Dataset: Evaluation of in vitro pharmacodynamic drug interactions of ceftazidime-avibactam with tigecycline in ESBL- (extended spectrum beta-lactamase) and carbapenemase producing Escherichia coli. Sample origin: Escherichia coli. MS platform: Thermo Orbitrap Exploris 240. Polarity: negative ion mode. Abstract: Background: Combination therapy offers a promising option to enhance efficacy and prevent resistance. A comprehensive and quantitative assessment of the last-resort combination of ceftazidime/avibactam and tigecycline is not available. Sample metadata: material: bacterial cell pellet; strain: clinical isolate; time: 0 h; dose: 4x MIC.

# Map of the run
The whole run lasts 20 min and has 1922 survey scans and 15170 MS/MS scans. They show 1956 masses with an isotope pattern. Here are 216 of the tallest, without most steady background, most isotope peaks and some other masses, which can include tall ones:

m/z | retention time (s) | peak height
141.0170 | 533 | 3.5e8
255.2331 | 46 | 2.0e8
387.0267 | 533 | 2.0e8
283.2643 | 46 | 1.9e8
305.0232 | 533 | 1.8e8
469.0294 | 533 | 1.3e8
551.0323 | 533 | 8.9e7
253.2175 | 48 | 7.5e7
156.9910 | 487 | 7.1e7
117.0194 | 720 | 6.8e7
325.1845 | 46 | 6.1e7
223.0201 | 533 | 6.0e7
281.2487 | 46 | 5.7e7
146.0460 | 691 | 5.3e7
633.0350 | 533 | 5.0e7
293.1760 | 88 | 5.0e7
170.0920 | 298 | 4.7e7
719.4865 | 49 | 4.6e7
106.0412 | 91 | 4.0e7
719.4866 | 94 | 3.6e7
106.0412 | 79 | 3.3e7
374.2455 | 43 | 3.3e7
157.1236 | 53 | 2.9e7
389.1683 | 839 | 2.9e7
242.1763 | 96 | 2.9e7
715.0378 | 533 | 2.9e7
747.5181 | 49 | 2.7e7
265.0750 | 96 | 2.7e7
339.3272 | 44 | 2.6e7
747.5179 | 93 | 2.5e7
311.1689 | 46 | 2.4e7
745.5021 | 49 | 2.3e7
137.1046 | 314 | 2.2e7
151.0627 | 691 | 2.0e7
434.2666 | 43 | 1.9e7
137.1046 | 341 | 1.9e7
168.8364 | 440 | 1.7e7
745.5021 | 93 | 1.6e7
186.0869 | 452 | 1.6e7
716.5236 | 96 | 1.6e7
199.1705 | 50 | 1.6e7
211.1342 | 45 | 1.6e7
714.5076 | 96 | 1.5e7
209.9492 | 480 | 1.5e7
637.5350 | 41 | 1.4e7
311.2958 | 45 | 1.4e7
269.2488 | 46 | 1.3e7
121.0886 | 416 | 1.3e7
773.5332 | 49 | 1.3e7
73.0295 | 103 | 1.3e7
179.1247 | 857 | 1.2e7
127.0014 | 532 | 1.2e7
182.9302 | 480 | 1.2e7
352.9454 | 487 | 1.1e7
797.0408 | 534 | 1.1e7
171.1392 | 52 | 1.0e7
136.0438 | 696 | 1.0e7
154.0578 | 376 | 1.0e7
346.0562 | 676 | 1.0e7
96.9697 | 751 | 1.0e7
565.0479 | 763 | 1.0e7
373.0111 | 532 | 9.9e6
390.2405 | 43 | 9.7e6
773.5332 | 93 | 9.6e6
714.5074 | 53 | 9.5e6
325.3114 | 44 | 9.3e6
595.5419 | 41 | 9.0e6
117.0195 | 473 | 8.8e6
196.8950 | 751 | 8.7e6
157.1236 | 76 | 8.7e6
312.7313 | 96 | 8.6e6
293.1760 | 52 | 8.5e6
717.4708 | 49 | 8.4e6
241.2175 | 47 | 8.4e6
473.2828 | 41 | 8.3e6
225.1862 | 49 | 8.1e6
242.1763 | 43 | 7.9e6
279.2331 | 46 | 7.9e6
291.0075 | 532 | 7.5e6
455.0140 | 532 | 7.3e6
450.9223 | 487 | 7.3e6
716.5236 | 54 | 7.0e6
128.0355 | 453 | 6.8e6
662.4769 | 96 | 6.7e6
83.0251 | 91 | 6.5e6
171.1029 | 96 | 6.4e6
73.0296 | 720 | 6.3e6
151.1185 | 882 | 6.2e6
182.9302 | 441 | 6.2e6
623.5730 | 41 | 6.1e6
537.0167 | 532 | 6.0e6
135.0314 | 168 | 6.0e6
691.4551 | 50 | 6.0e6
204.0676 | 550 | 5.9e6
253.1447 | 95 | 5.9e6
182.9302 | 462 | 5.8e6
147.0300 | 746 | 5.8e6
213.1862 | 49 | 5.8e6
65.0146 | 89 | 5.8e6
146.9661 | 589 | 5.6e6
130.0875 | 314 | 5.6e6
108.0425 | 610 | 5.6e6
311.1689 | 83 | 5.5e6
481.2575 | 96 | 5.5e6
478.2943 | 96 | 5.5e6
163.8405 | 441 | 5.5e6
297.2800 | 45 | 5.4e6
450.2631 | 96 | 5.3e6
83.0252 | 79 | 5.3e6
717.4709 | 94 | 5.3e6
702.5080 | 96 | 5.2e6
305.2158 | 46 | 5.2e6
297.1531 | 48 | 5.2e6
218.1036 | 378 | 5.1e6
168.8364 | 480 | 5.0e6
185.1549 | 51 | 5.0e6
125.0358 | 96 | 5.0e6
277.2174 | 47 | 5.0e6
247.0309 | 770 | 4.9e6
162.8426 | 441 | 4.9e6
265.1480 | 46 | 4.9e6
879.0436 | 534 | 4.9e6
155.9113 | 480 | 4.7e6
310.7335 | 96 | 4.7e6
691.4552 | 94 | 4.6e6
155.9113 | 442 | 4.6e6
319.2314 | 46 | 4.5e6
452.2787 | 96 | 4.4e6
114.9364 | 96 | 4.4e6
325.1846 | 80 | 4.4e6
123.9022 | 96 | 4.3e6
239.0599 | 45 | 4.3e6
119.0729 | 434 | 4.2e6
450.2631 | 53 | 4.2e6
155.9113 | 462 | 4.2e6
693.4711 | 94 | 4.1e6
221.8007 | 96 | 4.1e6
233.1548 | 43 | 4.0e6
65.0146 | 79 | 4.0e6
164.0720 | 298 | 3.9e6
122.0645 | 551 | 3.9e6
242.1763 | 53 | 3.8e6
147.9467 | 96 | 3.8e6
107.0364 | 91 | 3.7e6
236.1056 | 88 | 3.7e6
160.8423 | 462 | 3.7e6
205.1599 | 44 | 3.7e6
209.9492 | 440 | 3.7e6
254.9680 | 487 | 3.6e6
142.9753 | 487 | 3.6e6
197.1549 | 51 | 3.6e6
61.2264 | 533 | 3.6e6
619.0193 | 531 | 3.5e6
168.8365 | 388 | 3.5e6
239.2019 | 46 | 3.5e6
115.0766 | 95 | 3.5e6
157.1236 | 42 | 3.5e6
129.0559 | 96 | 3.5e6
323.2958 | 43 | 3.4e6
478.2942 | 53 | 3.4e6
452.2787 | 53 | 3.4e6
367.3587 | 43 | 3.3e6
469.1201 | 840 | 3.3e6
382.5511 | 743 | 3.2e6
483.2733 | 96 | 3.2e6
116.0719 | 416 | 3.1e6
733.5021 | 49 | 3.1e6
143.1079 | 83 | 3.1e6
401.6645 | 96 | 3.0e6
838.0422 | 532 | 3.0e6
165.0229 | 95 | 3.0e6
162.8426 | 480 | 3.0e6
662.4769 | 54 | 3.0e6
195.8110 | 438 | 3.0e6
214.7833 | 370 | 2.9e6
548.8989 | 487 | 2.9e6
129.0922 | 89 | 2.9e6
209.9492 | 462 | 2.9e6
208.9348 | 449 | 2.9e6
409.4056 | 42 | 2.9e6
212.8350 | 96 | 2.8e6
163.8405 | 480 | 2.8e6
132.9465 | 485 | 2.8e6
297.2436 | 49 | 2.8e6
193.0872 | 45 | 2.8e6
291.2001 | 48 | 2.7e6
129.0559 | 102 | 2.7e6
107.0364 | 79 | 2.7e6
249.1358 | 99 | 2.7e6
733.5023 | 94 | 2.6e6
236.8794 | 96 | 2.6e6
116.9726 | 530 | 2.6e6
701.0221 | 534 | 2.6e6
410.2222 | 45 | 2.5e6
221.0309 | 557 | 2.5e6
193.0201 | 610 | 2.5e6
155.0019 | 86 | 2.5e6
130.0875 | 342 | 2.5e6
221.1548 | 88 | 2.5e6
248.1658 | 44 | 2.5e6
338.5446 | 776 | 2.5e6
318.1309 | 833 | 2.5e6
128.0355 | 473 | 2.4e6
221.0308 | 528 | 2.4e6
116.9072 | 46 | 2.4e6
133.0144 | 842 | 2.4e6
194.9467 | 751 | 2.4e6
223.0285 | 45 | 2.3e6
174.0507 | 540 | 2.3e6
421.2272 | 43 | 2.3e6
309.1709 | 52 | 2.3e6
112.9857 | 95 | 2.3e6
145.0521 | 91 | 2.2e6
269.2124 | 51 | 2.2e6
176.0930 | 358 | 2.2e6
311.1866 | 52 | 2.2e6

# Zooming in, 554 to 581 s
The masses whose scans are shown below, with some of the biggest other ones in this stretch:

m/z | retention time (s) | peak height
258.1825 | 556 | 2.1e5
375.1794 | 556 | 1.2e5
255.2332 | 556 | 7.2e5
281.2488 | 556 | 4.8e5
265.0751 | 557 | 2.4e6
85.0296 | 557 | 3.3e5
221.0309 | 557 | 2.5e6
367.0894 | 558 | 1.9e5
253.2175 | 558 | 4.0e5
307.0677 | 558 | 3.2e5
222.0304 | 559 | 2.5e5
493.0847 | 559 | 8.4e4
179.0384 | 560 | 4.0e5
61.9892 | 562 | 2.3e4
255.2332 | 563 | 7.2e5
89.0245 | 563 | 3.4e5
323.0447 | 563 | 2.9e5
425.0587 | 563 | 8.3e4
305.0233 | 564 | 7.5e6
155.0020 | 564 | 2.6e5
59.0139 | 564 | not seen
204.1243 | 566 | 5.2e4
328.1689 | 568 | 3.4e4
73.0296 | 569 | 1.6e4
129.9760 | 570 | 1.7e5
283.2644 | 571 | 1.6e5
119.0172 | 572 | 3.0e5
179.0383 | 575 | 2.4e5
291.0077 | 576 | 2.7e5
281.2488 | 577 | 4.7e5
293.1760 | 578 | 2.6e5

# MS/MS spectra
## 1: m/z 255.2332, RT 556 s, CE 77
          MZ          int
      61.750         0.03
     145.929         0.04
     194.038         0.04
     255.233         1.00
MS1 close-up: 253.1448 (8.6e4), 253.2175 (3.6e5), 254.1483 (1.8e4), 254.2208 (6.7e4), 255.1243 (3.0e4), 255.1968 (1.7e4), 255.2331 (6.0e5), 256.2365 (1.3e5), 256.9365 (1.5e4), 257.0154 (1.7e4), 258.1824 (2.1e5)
Ion formula C16H31O2-; adduct and structure open. A better scan would help confirm this.

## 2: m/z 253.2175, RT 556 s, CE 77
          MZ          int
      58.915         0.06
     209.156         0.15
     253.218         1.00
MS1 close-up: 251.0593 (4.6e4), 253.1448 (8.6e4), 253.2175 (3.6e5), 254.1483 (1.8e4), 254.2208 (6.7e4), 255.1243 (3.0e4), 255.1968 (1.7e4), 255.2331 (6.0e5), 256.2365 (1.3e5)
C16H29O2-; most likely C16H30O2 as [M-H]-. No structure assigned. A better scan would help confirm this. Confidence 0.71.

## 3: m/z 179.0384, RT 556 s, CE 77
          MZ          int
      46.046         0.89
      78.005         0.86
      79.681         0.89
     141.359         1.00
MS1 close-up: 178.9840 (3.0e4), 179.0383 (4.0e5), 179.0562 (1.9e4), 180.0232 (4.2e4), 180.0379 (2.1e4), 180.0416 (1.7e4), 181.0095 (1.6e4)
Ion formula C6H11O4S-; adduct and structure open. A better scan would help confirm this. Much of the strong signal is not assigned to this ion.

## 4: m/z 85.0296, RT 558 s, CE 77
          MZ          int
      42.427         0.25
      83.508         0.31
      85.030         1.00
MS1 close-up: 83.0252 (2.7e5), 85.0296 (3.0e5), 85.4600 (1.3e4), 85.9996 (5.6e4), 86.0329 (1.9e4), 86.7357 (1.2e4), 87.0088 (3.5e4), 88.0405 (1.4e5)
Best ion formula, uncertain: C4H5O2-. A better scan would help confirm this.

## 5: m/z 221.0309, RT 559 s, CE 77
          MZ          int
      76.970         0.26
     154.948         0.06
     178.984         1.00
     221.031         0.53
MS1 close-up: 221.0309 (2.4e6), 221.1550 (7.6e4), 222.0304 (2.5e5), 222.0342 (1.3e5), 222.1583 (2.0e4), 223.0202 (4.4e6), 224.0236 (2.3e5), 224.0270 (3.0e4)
Reads as inorganic or metal-containing ion. Confidence 0.80.

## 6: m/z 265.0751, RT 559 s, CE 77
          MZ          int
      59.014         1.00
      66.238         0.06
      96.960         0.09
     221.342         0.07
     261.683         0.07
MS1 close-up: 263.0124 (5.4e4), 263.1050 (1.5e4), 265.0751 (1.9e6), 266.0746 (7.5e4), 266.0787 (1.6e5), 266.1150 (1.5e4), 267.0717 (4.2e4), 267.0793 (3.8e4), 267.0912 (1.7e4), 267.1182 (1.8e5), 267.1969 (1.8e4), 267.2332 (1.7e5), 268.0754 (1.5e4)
C10H17O6S-; most likely C10H18O6S as [M-H]-. No structure assigned. A better scan would help confirm this. Confidence 0.71.

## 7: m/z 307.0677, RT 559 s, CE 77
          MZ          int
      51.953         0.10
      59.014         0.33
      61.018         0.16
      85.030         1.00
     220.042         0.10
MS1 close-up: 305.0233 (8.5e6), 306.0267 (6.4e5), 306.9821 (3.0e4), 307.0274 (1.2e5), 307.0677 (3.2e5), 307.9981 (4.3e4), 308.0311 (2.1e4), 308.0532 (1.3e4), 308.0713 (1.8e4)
Best ion formula, uncertain: C11H15O10-. A better scan would help confirm this. Confidence 0.87.
Ranked candidates for C11H16O10 [M-H]-: diacetyl 2-(2,3-dihydroxypropoxy)-3-hydroxybutanedioate, CC(=O)OC(=O)C(O)C(OCC(O)CO)C(=O)OC(C)=O: 9% | C=C(CC(=O)O)C(=O)OC(C(=O)O)C(O)C(O)C(O)CO: 3% | CC(=O)OC(C(=O)O)C(OC(C)=O)C(=O)OC(CO)CO: 3% | not listed: 85%

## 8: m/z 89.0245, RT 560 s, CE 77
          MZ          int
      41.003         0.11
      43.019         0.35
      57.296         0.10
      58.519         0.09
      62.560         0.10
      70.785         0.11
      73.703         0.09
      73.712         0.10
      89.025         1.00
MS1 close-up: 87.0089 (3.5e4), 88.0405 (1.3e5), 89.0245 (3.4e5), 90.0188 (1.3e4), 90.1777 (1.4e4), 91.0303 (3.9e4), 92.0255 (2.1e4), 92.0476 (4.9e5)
Ion formula C3H5O3-; adduct and structure open.

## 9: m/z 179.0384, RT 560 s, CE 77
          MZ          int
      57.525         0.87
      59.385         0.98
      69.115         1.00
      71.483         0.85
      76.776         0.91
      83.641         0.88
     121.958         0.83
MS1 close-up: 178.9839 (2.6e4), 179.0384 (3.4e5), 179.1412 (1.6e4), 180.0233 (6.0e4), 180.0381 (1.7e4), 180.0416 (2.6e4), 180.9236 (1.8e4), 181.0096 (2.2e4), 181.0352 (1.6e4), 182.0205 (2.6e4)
Best ion formula, uncertain: C6H11O4S-. A better scan would help confirm this. Much of the strong signal is not assigned to this ion.

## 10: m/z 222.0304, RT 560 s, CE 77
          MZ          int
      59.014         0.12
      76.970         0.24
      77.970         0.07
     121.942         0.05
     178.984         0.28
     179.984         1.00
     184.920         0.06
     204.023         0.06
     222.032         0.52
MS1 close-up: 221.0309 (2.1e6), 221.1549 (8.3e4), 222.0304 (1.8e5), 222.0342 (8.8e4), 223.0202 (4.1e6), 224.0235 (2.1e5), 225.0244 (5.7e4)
Reads as inorganic or metal-containing ion. Confidence 0.80.

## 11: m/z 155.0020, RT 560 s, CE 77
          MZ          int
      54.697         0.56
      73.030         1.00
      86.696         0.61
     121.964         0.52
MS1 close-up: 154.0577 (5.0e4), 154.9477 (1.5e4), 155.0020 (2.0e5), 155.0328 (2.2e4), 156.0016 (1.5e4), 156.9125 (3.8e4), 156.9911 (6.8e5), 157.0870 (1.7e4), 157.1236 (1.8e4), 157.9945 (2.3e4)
Best ion formula, uncertain: C3H7O5S-. A better scan would help confirm this.

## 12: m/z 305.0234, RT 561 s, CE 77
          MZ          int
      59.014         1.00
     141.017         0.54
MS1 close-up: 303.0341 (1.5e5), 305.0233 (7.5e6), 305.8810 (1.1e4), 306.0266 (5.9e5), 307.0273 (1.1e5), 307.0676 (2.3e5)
Likely salt cluster ion: C8H12O8Na3-. Confidence 0.97.

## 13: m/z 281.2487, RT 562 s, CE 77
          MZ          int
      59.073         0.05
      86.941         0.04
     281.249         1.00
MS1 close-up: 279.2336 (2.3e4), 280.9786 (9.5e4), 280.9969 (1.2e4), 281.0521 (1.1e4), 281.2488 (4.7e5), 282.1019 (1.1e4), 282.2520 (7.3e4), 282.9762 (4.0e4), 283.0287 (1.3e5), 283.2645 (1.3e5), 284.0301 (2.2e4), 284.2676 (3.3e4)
Ion formula C18H33O2-; adduct and structure open. A better scan would help confirm this.

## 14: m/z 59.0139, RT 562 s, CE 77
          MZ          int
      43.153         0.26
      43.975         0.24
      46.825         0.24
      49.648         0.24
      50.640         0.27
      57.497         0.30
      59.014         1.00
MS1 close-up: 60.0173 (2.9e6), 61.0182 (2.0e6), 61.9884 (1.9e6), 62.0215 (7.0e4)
Ion formula C2H3O2-; adduct and structure open. A better scan would help confirm this. Much of the strong signal is not assigned to this ion.

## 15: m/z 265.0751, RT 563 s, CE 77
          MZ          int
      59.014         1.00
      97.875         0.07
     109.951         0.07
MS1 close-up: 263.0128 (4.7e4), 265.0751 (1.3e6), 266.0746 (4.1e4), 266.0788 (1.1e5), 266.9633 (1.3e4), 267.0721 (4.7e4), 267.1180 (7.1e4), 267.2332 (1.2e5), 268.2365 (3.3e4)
Best ion formula, uncertain: C10H17O6S-. Confidence 0.71.

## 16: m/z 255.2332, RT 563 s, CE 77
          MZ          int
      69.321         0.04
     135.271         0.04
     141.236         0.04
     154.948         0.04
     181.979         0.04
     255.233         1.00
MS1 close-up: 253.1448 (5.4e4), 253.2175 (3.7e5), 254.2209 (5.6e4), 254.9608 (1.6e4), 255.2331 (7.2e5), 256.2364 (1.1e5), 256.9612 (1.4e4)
Ion formula C16H31O2-; adduct and structure open. A better scan would help confirm this.

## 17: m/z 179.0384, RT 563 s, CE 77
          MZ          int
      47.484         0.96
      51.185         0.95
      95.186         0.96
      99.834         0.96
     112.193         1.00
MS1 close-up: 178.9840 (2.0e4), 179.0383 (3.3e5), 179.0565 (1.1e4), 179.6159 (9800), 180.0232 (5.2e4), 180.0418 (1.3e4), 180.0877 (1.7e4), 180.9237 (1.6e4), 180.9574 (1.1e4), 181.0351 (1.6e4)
Best ion formula, uncertain: C6H11O4S-. A better scan would help confirm this. Much of the strong signal is not assigned to this ion.

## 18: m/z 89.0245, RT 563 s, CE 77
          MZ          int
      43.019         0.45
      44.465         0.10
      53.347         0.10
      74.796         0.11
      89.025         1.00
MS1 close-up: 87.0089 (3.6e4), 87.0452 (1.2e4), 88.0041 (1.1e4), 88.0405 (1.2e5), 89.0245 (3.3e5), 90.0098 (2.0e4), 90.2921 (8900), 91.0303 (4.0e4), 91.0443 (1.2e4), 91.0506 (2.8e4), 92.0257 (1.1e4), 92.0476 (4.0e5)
Ion formula C3H5O3-; adduct and structure open. A better scan would help confirm this. Confidence 0.98.

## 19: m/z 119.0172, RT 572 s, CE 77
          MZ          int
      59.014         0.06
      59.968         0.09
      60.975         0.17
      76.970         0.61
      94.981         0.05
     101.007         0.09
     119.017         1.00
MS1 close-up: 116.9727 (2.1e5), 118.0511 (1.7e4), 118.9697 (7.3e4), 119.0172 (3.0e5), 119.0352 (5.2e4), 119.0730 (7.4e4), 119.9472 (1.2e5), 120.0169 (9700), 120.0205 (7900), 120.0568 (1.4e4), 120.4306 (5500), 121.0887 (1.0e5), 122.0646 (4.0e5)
Best ion formula, uncertain: C4H7O2S-. Confidence 0.51.

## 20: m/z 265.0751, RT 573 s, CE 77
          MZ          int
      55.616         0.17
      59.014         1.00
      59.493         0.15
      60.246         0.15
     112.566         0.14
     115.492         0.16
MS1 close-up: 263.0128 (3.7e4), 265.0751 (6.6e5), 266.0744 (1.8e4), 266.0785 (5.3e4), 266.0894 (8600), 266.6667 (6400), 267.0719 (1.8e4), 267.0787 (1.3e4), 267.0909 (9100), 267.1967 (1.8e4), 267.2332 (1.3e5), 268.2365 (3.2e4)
Best ion formula, uncertain: C10H17O6S-. A better scan would help confirm this. Confidence 0.82.

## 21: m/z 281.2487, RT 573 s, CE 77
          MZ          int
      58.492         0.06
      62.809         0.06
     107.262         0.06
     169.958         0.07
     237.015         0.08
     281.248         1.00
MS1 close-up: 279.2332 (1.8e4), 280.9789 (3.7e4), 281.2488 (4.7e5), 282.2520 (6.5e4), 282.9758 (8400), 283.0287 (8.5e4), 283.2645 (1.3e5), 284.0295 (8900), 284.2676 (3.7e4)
Ion formula C18H33O2-; adduct and structure open. A better scan would help confirm this.

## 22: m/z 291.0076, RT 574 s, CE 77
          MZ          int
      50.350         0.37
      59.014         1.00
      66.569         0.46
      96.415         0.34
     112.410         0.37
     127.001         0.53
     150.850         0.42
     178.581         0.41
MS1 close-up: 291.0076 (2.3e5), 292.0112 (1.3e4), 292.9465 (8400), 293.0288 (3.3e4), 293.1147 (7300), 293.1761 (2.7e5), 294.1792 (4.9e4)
Best ion formula, uncertain: C7H14Cl2N2O4P-. Much of the strong signal is not assigned to this ion.

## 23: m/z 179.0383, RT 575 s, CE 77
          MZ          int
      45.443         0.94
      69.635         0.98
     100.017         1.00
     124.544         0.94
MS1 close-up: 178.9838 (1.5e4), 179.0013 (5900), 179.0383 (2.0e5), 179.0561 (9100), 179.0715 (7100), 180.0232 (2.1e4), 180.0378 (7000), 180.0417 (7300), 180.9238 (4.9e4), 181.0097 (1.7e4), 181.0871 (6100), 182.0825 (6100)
Best ion formula, uncertain: C6H11O4S-. A better scan would help confirm this. Much of the strong signal is not assigned to this ion.

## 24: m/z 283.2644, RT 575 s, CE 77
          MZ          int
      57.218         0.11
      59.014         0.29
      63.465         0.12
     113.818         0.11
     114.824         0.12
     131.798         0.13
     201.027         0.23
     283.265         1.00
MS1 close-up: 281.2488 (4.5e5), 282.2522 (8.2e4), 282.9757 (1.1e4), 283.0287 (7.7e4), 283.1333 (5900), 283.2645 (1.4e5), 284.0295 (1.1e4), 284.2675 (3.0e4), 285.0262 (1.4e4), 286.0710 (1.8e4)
C18H35O2-; most likely C18H36O2 as [M-H]-. No structure assigned.

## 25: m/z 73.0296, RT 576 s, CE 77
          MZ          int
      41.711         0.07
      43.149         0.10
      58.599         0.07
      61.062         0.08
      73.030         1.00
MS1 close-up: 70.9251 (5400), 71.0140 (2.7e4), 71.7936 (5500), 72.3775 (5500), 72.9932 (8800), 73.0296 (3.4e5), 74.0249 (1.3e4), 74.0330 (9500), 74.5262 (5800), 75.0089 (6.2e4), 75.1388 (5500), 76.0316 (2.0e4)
Ion formula C3H5O2-; adduct and structure open. A better scan would help confirm this.

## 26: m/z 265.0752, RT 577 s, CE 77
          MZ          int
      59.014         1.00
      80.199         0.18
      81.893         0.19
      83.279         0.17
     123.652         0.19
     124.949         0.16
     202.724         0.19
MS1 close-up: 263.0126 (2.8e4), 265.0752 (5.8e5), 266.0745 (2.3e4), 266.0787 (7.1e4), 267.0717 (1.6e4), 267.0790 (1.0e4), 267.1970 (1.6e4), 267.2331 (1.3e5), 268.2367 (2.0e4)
Best ion formula, uncertain: C10H17O6S-. Much of the strong signal is not assigned to this ion.

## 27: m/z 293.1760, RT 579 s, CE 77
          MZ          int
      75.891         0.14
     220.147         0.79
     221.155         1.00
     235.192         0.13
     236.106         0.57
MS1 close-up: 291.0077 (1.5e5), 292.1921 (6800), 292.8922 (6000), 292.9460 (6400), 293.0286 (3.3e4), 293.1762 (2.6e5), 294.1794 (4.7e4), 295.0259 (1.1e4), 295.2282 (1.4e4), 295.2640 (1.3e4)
Ion formula C17H25O4-; adduct and structure open. Confidence 1.00.

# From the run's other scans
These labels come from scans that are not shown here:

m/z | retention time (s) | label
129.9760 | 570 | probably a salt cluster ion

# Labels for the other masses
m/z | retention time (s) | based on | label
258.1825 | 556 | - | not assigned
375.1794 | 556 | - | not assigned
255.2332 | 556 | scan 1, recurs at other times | probably C16H31O2- (perhaps background, or a peak's tail)
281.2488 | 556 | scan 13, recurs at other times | probably C18H33O2- (perhaps background, or a peak's tail)
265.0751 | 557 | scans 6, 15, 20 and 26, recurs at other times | probably C10H18O6S [M-H]- (perhaps background, or a peak's tail)
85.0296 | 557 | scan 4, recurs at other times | tentatively C4H5O2- (perhaps background, or a peak's tail)
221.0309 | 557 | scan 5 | probably an inorganic or metal-containing ion
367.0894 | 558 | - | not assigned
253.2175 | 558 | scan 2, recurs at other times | probably C16H30O2 [M-H]- (perhaps background, or a peak's tail)
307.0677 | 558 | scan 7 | tentatively C11H15O10-
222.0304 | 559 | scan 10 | probably an inorganic or metal-containing ion
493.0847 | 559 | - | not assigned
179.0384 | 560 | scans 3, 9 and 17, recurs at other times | probably C6H11O4S- (the spectrum may be mixed) (perhaps background, or a peak's tail)
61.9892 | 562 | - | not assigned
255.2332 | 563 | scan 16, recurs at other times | probably C16H31O2- (perhaps background, or a peak's tail)
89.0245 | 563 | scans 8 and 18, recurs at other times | probably C3H5O3- (perhaps background, or a peak's tail)
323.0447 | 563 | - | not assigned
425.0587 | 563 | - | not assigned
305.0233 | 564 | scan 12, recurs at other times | probably a salt cluster ion (perhaps background, or a peak's tail)
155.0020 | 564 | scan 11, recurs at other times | tentatively C3H7O5S- (perhaps background, or a peak's tail)
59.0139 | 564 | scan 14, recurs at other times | probably C2H3O2- (the spectrum may be mixed) (not in the survey scan, so doubtful) (perhaps background, or a peak's tail)
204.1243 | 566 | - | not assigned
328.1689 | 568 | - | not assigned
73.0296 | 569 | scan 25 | probably C3H5O2-
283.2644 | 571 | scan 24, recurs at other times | probably C18H36O2 [M-H]- (perhaps background, or a peak's tail)
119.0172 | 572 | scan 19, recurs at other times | tentatively C4H7O2S- (perhaps background, or a peak's tail)
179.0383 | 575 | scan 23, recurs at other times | tentatively C6H11O4S- (the spectrum may be mixed) (perhaps background, or a peak's tail)
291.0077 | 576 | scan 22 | tentatively C7H14Cl2N2O4P- (the spectrum may be mixed)
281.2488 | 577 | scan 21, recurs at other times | probably C18H33O2- (perhaps background, or a peak's tail)
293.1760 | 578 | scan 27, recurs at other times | C17H25O4- (perhaps background, or a peak's tail)